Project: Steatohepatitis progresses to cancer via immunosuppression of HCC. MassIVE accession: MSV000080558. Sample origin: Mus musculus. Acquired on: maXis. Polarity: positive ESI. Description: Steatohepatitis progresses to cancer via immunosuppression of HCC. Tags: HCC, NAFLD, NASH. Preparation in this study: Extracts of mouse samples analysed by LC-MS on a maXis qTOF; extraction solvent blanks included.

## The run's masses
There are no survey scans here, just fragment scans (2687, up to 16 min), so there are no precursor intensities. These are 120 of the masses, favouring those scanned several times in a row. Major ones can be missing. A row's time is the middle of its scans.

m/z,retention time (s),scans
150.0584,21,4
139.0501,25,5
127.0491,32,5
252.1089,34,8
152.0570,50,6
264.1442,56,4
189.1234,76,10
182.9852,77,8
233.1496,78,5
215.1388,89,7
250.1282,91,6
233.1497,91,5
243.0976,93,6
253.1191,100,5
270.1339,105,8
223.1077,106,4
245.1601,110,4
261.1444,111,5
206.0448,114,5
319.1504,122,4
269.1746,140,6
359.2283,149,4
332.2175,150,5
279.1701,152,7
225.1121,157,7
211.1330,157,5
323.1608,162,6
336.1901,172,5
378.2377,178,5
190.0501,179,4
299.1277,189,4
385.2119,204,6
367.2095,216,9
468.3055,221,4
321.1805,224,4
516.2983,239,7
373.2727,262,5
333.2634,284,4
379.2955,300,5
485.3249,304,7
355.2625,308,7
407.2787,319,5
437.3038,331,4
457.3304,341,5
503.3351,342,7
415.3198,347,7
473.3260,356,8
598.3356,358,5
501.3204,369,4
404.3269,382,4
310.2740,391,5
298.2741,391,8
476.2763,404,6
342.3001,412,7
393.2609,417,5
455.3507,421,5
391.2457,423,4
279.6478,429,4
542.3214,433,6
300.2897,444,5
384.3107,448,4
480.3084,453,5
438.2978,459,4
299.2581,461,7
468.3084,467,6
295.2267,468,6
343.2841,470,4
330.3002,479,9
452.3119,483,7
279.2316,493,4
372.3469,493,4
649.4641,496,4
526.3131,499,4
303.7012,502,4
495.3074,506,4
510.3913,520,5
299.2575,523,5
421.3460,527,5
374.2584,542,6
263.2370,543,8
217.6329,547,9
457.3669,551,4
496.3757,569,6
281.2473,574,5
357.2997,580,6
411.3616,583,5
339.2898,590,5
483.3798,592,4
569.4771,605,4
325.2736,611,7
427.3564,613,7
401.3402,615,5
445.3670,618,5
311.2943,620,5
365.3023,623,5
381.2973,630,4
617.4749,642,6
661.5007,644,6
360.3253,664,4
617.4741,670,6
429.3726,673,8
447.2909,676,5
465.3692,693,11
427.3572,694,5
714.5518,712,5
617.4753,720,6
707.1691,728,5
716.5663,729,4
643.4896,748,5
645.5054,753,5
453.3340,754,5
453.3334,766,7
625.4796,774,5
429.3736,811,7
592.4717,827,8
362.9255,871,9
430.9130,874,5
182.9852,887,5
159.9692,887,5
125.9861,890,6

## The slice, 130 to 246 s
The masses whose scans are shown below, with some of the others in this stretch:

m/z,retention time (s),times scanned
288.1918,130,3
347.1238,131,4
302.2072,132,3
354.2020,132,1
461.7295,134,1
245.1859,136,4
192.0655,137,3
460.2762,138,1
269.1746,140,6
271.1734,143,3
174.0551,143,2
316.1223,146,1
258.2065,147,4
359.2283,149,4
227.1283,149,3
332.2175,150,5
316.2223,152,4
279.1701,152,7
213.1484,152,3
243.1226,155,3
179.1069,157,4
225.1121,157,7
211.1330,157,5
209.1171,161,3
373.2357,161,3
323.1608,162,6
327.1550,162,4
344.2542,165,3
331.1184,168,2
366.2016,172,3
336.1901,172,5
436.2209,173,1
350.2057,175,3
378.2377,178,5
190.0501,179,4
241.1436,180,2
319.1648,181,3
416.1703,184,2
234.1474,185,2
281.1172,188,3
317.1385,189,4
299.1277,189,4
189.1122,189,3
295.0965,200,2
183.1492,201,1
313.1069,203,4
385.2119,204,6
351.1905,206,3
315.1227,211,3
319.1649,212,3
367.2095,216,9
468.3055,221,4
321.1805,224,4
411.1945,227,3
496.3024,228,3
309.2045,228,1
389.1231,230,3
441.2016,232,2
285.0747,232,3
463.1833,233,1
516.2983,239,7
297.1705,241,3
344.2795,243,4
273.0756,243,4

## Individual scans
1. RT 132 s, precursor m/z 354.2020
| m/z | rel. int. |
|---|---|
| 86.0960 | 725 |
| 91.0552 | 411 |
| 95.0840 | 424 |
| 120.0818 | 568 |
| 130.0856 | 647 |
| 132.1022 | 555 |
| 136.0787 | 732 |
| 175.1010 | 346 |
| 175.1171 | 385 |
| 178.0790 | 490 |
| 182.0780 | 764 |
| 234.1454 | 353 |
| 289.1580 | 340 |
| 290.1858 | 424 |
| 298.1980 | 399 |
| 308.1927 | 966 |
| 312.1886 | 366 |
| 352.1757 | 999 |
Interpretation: Mass differences fit CH2O2 + H2O to 290.1858. Low-mass fragments fit 132.1022 C6H14NO2+, 86.0960 C5H12N+. Possible markers: 86.0960 (leucine or isoleucine immonium).

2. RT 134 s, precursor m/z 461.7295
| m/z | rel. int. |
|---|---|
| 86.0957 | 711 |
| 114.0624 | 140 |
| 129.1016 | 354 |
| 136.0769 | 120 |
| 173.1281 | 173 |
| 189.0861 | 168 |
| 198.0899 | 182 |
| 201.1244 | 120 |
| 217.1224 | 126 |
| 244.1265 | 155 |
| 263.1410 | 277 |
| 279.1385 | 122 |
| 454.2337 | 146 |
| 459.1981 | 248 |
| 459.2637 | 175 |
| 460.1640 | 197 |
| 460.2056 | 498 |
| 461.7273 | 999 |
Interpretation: Low-mass fragments fit 173.1281 C8H17N2O2+.

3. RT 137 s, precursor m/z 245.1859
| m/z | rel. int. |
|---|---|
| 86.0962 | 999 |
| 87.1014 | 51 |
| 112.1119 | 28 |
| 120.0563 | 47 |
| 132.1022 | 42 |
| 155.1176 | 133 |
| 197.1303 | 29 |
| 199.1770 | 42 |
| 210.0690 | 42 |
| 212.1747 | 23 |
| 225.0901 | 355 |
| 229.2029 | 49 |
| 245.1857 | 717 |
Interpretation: C12H25N2O3+; most likely C12H24N2O3 as [M+H]+. No structure assigned. Likely class: Carboxylic acids and derivatives.
Assigned peaks: m/z 245.1857 C12H25N2O3+ precursor | m/z 155.1176 C8H15N2O+ (C4H10O2 lost) | m/z 132.1022 C6H14NO2+ | m/z 86.0962 C5H12N+

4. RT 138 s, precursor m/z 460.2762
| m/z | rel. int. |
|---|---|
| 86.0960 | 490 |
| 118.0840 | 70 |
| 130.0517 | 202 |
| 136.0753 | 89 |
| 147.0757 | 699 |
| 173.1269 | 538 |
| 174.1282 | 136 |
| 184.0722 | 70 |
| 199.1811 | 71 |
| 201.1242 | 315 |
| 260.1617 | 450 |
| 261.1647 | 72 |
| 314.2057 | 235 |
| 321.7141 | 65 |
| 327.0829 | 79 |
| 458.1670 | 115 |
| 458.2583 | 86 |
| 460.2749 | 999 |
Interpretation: C20H38N5O7+; most likely C20H37N5O7 as [M+H]+. No structure assigned.
Assigned peaks: m/z 460.2749 C20H38N5O7+ precursor | m/z 199.1811 C11H23N2O+ | m/z 147.0757 C5H11N2O3+ | m/z 136.0753 C8H10NO+ | m/z 130.0517 C8H6N2+• | m/z 86.0960 C5H12N+

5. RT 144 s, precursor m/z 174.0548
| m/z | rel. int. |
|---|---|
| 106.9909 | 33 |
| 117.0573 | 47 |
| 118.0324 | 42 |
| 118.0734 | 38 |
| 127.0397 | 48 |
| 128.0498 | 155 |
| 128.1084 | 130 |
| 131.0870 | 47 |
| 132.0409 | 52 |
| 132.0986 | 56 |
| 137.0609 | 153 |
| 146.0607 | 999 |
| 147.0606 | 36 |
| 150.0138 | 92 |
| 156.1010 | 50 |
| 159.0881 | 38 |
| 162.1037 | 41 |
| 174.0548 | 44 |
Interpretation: C10H8NO2+; most likely C10H7NO2 as [M+H]+. No structure assigned.
Assigned peaks: m/z 174.0548 C10H8NO2+ precursor | m/z 146.0607 C9H8NO+ (CO lost) | m/z 128.0498 C9H6N+ (CH2O2 lost)

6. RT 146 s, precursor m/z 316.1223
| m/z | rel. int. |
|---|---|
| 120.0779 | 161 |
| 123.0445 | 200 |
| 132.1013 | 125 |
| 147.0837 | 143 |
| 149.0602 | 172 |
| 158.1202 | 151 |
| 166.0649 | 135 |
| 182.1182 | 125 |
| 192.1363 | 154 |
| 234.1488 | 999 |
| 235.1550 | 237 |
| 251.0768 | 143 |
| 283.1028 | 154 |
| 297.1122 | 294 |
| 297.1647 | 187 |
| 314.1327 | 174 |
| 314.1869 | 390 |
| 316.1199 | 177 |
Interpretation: Low-mass fragments fit 132.1013 C6H14NO2+, 123.0445 C7H7O2+.

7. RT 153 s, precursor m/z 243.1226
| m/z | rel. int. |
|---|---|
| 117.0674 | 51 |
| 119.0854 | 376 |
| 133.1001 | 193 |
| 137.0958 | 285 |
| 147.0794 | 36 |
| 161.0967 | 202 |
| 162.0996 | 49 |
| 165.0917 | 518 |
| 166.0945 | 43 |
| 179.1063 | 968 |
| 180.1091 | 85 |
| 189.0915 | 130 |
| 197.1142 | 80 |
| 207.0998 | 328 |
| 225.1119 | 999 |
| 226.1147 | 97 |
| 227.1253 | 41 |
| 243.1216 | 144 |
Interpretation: C12H19O5+; most likely C12H18O5 as [M+H]+. No structure assigned.
Assigned peaks: m/z 243.1216 C12H19O5+ precursor | m/z 225.1119 C12H17O4+ (H2O lost) | m/z 189.0915 C12H13O2+ (3 H2O lost) | m/z 179.1063 C11H15O2+ (CH2O2 + H2O lost) | m/z 165.0917 C10H13O2+ (C2H6O3 lost) | m/z 161.0967 C11H13O+ | m/z 137.0958 C9H13O+ | m/z 133.1001 C10H13+ | m/z 119.0854 C9H11+
Structure candidates for C12H18O5 [M+H]+, most likely first: 10% O=C(O)CCC12CCCCC1(O)OC(=O)CC2 | 9% O=C(O)CCC1(CCC(=O)O)CCCCC1=O | 7% O=C(O)CCCCC1C(=O)CCC1CC(=O)O (in silico) | 5% CC1CCC(CC(=O)O)C(CCC(=O)O)C1=O | 4% 3-[3-(2-carboxyethyl)-2-oxocyclohexyl]propanoic acid, O=C(O)CCC1CCCC(CCC(=O)O)C1=O | 65% not listed

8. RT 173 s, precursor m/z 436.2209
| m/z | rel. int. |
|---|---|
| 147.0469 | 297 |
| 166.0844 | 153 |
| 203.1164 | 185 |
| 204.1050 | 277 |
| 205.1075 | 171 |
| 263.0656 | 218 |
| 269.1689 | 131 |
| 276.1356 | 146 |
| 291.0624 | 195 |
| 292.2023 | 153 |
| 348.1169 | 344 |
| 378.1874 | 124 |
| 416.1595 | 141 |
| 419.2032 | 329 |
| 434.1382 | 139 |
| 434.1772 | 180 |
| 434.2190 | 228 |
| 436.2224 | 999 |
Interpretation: Tentative composition C25H30N3O4+. A better scan would help confirm this. Some main peaks are unassigned, so the spectrum may be mixed.

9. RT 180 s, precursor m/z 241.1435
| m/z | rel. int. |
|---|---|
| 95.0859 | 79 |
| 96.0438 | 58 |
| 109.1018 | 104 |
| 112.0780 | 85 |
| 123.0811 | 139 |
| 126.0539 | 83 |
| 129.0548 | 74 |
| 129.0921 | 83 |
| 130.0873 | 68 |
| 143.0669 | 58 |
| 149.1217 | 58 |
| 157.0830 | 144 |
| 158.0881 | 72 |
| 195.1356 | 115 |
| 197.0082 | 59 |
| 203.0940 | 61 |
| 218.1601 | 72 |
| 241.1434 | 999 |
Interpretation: Tentative composition C13H21O4+.

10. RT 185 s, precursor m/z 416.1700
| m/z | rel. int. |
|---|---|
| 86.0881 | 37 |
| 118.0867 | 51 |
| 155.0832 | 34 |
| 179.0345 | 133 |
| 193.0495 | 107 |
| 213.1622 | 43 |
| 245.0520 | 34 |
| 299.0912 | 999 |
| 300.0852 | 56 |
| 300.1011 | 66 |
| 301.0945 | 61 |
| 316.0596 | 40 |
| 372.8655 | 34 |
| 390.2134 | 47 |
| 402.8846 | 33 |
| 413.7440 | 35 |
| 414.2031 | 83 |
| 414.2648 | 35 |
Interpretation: Composition C22H26NO7+; not identified further.
Assigned peaks: m/z 300.1011 C20H14NO2+ | m/z 299.0912 C17H15O5+ | m/z 193.0495 C10H9O4+ | m/z 179.0345 C9H7O4+ | m/z 118.0867 C5H12NO2+

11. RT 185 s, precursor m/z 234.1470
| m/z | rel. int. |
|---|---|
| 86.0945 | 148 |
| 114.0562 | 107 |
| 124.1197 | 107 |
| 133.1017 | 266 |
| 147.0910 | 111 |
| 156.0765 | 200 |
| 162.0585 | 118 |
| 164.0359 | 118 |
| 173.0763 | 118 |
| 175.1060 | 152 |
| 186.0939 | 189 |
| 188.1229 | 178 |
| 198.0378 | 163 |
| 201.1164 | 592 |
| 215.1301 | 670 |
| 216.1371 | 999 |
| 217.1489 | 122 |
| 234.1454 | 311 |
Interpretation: Mass differences fit H2O to 216.1371.

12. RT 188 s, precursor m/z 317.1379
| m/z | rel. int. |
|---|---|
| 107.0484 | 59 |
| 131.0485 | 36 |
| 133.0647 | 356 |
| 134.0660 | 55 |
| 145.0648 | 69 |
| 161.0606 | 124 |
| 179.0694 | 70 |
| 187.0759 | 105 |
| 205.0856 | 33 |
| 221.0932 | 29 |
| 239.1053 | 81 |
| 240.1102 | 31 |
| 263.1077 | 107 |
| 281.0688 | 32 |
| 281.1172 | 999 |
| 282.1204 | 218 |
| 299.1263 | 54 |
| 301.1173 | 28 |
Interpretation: C18H21O5+; most likely C18H20O5 as [M+H]+. No structure assigned.
Assigned peaks: m/z 281.1172 C18H17O3+ (2 H2O lost) | m/z 187.0759 C12H11O2+ | m/z 179.0694 C10H11O3+ | m/z 145.0648 C10H9O+ | m/z 133.0647 C9H9O+ | m/z 107.0484 C7H7O+

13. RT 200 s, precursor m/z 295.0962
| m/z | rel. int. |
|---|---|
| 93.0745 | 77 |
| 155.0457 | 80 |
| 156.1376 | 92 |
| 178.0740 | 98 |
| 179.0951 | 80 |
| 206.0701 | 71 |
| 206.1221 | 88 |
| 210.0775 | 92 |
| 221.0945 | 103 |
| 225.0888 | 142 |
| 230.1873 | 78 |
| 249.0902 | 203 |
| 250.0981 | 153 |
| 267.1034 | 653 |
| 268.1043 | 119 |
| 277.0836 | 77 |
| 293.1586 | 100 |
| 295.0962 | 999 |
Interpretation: Tentative composition C18H15O4+.

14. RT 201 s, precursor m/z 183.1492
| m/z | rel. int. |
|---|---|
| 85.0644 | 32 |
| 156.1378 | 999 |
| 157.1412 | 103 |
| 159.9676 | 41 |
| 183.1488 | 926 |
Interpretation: C10H19N2O+; most likely C10H18N2O as [M+H]+. No structure assigned.
Assigned peaks: m/z 183.1488 C10H19N2O+ precursor | m/z 156.1378 C9H18NO+ (HCN lost)

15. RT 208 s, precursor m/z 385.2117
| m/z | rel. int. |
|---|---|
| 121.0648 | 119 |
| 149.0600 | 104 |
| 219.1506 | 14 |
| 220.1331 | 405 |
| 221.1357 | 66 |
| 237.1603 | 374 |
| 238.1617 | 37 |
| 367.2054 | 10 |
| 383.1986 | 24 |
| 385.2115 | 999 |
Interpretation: Composition C22H29N2O4+; not identified further.
Assigned peaks: m/z 385.2115 C22H29N2O4+ precursor | m/z 237.1603 C13H21N2O2+ | m/z 220.1331 C13H18NO2+ | m/z 149.0600 C9H9O2+ | m/z 121.0648 C8H9O+

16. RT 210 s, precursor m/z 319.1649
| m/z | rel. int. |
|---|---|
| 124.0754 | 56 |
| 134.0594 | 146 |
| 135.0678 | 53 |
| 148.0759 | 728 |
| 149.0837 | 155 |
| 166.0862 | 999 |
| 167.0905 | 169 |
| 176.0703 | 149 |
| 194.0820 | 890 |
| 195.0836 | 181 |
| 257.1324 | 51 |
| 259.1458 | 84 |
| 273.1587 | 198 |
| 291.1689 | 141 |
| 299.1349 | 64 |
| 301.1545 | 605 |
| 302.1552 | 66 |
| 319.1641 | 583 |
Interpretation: C17H23N2O4+; most likely C17H22N2O4 as [M+H]+. No structure assigned.
Assigned peaks: m/z 319.1641 C17H23N2O4+ precursor | m/z 301.1545 C17H21N2O3+ (H2O lost) | m/z 273.1587 C16H21N2O2+ (CH2O2 lost) | m/z 176.0703 C10H10NO2+ | m/z 166.0862 C9H12NO2+ | m/z 149.0837 C9H11NO+• | m/z 148.0759 C9H10NO+ | m/z 134.0594 C8H8NO+ | m/z 124.0754 C7H10NO+

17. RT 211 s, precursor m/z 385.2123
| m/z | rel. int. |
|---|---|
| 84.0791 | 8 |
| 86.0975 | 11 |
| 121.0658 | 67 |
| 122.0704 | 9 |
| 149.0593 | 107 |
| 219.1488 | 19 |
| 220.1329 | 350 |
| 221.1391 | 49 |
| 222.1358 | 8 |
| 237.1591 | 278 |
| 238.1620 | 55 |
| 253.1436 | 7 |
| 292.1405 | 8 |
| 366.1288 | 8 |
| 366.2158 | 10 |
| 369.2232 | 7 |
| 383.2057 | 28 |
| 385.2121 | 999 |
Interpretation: Composition C22H29N2O4+; not identified further.
Assigned peaks: m/z 385.2121 C22H29N2O4+ precursor | m/z 237.1591 C13H21N2O2+ | m/z 220.1329 C13H18NO2+ | m/z 219.1488 C13H19N2O+ | m/z 149.0593 C9H9O2+

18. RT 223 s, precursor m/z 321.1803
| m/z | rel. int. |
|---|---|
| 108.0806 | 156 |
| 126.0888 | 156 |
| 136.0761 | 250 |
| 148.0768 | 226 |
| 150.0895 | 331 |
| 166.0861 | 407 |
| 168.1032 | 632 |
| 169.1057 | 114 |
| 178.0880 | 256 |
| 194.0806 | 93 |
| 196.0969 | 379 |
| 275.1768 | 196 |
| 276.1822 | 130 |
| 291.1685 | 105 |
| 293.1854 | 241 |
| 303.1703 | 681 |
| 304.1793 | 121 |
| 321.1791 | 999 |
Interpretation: C17H25N2O4+; most likely C17H24N2O4 as [M+H]+. No structure assigned.
Assigned peaks: m/z 321.1791 C17H25N2O4+ precursor | m/z 303.1703 C17H23N2O3+ (H2O lost) | m/z 293.1854 C16H25N2O3+ (CO lost) | m/z 276.1822 C16H24N2O2+• | m/z 196.0969 C10H14NO3+ | m/z 194.0806 C10H12NO3+ | m/z 166.0861 C9H12NO2+ | m/z 136.0761 C8H10NO+ | m/z 108.0806 C7H10N+

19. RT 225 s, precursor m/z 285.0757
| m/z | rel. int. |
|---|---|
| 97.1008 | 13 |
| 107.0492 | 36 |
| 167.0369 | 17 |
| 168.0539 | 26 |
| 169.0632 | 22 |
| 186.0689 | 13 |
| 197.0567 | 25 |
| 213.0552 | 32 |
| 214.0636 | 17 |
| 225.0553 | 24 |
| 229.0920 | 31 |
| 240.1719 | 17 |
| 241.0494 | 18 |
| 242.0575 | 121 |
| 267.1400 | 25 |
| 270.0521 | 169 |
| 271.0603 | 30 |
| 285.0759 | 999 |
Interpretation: Composition C16H13O5+; not identified further.
Assigned peaks: m/z 285.0759 C16H13O5+ precursor | m/z 271.0603 C15H11O5+ (CH2 lost) | m/z 270.0521 C15H10O5+• | m/z 242.0575 C14H10O4+• | m/z 241.0494 C14H9O4+ (C2H4O lost) | m/z 225.0553 C14H9O3+ (C2H4O2 lost) | m/z 213.0552 C13H9O3+ (C3H4O2 lost) | m/z 107.0492 C7H7O+
Structure candidates for C16H12O5 [M+H]+, most likely first: 10% Prunetin, COc1cc(O)c2c(=O)c(-c3ccc(O)cc3)coc2c1 | 8% Glycitein, COc1cc2c(=O)c(-c3ccc(O)cc3)coc2cc1O | 82% not listed

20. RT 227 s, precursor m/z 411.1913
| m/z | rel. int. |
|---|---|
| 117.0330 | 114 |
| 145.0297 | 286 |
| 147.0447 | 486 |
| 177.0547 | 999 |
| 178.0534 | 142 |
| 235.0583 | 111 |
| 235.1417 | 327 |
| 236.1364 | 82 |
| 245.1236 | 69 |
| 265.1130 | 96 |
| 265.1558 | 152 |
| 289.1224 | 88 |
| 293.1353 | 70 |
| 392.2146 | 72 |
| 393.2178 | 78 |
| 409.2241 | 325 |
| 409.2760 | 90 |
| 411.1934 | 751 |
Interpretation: C23H27N2O5+; most likely C23H26N2O5 as [M+H]+. No structure assigned.
Assigned peaks: m/z 411.1934 C23H27N2O5+ precursor | m/z 289.1224 C20H17O2+ | m/z 177.0547 C10H9O3+ | m/z 147.0447 C9H7O2+ | m/z 117.0330 C8H5O+
Structure candidates for C23H26N2O5 [M+H]+, most likely first: 43% COc1cc(C=CC(=O)NCCCCNC(=O)C=Cc2ccc(O)cc2)ccc1O | 4% Coumaroyl feruloylputrescine, COc1cc(C=CC(=O)N(CCCCN)C(=O)C=Cc2ccc(O)cc2)ccc1O | 53% not listed

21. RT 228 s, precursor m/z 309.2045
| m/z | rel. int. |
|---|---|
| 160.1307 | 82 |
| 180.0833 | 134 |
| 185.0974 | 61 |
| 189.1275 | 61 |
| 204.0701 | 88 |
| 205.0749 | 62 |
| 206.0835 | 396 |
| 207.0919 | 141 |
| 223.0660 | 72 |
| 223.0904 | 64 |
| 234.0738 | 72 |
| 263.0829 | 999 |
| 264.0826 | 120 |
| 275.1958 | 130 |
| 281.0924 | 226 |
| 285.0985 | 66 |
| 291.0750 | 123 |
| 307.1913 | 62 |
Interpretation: Tentative composition C18H29O4+. A better scan would help confirm this. Some main peaks are unassigned, so the spectrum may be mixed.

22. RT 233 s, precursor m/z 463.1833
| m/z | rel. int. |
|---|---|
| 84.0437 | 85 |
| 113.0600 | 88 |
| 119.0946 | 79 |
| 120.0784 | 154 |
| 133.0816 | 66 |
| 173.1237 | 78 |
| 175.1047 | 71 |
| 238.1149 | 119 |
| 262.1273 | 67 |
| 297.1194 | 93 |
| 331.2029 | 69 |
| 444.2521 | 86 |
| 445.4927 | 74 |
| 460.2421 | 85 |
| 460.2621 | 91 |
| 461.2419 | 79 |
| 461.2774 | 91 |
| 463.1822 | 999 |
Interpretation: [M+Na]+ of C24H28N2O6, probably Diferuloyl putrescine, COc1cc(C=CC(=O)NCCCCNC(=O)C=Cc2ccc(O)c(OC)c2)ccc1O. Likely class: Cinnamic acids and derivatives. This ion alone may not settle the call.
Assigned peaks: m/z 463.1822 C24H28N2NaO6+ precursor | m/z 331.2029 C22H28NaO+ | m/z 297.1194 C14H19NO6+• | m/z 262.1273 C11H20NO6+ | m/z 120.0784 C6H11NNa+ | m/z 113.0600 C6H9O2+ | m/z 84.0437 C4H6NO+

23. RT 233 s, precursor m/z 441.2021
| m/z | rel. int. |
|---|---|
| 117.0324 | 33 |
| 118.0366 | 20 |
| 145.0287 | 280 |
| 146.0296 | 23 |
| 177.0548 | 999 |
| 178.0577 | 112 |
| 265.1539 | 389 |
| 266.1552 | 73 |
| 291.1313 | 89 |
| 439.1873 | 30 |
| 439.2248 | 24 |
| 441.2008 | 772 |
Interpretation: Appears at about the same time as scan 22, and together they fit one molecule, C24H28N2O6, as [M+Na]+ there and [M+H]+ here. C24H28N2O6, [M+H]+: Diferuloyl putrescine or an isomer (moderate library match). COc1cc(C=CC(=O)NCCCCNC(=O)C=Cc2ccc(O)c(OC)c2)ccc1O. Compound class: Benzenoids > Phenols.
Assigned peaks: m/z 441.2008 C24H29N2O6+ precursor | m/z 265.1539 C14H21N2O3+ | m/z 177.0548 C10H9O3+ | m/z 145.0287 C9H5O2+ | m/z 117.0324 C8H5O+

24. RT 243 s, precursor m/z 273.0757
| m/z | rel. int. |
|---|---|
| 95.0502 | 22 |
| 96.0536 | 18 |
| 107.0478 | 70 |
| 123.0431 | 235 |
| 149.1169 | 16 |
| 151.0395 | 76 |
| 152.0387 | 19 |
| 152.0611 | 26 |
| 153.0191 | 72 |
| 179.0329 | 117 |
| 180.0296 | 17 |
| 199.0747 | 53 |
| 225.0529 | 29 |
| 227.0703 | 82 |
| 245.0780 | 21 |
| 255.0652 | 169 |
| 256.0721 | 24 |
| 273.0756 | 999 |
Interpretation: C15H13O5+; most likely C15H12O5 as [M+H]+. No structure assigned. Likely class: Isoflavonoids.
Assigned peaks: m/z 273.0756 C15H13O5+ precursor | m/z 256.0721 C15H12O4+• | m/z 255.0652 C15H11O4+ (H2O lost) | m/z 227.0703 C14H11O3+ (CH2O2 lost) | m/z 199.0747 C13H11O2+ (C2H2O3 lost) | m/z 179.0329 C9H7O4+ (C6H6O lost) | m/z 152.0611 C12H8+• | m/z 151.0395 C8H7O3+ | m/z 123.0431 C7H7O2+
Structure candidates for C15H12O5 [M+H]+, most likely first: 52% BIDD:ER0071, O=C1c2c(O)cc(O)cc2OCC1c1ccc(O)cc1 | 18% 6-Hydroxydihydrodaidzein, O=C1c2cc(O)c(O)cc2OCC1c1ccc(O)cc1 | 5% 8-Hydroxydihydrodaidzein, O=C1c2ccc(O)c(O)c2OCC1c1ccc(O)cc1 | 4% 7,8-dihydroxy-3-(4-hydroxyphenyl)-3,4-dihydrochromen-2-one, O=C1Oc2c(ccc(O)c2O)CC1c1ccc(O)cc1 | 21% not listed

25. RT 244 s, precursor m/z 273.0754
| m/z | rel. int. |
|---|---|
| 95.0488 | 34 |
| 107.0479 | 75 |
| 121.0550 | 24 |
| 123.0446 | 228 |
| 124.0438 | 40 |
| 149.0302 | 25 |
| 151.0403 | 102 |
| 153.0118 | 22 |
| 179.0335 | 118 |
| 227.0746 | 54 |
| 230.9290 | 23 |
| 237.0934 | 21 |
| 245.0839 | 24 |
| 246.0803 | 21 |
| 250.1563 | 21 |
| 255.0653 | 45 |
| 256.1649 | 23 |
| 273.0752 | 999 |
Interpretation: Composition C15H13O5+; not identified further.
Assigned peaks: m/z 273.0752 C15H13O5+ precursor | m/z 255.0653 C15H11O4+ (H2O lost) | m/z 179.0335 C9H7O4+ (C6H6O lost) | m/z 123.0446 C7H7O2+ | m/z 95.0488 C6H7O+
Structure candidates for C15H12O5 [M+H]+, most likely first: 25% BIDD:ER0071, O=C1c2c(O)cc(O)cc2OCC1c1ccc(O)cc1 | 11% 6-Hydroxydihydrodaidzein, O=C1c2cc(O)c(O)cc2OCC1c1ccc(O)cc1 | 4% 8-Hydroxydihydrodaidzein, O=C1c2ccc(O)c(O)c2OCC1c1ccc(O)cc1 | 60% not listed

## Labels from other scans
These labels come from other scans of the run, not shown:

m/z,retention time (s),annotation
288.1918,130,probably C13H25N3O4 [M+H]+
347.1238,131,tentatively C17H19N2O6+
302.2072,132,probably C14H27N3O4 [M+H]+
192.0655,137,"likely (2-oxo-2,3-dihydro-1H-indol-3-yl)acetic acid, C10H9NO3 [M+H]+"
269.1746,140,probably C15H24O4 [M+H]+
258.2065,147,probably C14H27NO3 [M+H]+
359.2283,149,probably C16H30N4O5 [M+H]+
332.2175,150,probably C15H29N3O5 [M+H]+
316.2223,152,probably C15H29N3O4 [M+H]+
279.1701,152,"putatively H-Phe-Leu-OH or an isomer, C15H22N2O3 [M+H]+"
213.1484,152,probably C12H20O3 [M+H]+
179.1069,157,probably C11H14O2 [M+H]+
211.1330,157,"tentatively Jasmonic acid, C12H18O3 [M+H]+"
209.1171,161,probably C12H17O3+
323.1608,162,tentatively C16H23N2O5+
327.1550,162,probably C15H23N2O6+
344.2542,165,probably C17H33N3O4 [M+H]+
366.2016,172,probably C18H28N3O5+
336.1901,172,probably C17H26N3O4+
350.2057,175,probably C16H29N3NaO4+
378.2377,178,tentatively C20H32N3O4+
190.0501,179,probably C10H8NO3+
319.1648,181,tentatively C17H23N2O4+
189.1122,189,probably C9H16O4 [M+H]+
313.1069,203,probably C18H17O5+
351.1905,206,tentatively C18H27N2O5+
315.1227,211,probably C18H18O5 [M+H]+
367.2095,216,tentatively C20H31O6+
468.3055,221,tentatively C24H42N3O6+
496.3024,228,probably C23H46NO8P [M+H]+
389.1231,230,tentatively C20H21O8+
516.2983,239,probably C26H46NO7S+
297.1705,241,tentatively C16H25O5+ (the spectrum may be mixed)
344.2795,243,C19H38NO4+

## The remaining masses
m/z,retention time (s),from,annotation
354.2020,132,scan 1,no label
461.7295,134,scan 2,no label
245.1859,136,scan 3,probably C12H24N2O3 [M+H]+
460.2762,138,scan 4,probably C20H37N5O7 [M+H]+
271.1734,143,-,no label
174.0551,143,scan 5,probably C10H7NO2 [M+H]+
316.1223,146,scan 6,no label
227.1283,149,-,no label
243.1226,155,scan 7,probably C12H18O5 [M+H]+
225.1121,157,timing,probably [M+H-H2O]+ of the molecule that gives 243.1226 (C12H18O5)
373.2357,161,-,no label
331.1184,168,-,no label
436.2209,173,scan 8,tentatively C25H30N3O4+ (the spectrum may be mixed)
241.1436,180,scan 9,tentatively C13H21O4+
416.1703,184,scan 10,C22H26NO7+
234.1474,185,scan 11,no label
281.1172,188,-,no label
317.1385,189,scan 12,probably C18H20O5 [M+H]+
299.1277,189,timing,probably [M+H-H2O]+ of the molecule that gives 317.1385 (C18H20O5)
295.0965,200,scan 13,tentatively C18H15O4+
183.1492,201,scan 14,probably C10H18N2O [M+H]+
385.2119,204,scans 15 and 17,C22H29N2O4+
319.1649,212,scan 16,probably C17H22N2O4 [M+H]+
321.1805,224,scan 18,probably C17H24N2O4 [M+H]+
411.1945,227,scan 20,probably C23H26N2O5 [M+H]+
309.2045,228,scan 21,tentatively C18H29O4+ (the spectrum may be mixed)
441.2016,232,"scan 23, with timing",probably [M+H]+ of the molecule that gives 463.1833 (likely Diferuloyl putrescine)
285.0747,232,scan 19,C16H13O5+
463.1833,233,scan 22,"likely Diferuloyl putrescine, C24H28N2O6 [M+Na]+"
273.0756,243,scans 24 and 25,probably C15H12O5 [M+H]+

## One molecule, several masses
- At 155 s, 2 masses probably come from one molecule, C12H18O5: 243.1226 [M+H]+ and 225.1121 [M+H-H2O]+.
- At 189 s, 2 masses probably come from one molecule, C18H20O5: 317.1385 [M+H]+ and 299.1277 [M+H-H2O]+.
- At 233 s, 2 masses probably come from one molecule, likely Diferuloyl putrescine (C24H28N2O6): 463.1833 [M+Na]+ and 441.2016 [M+H]+.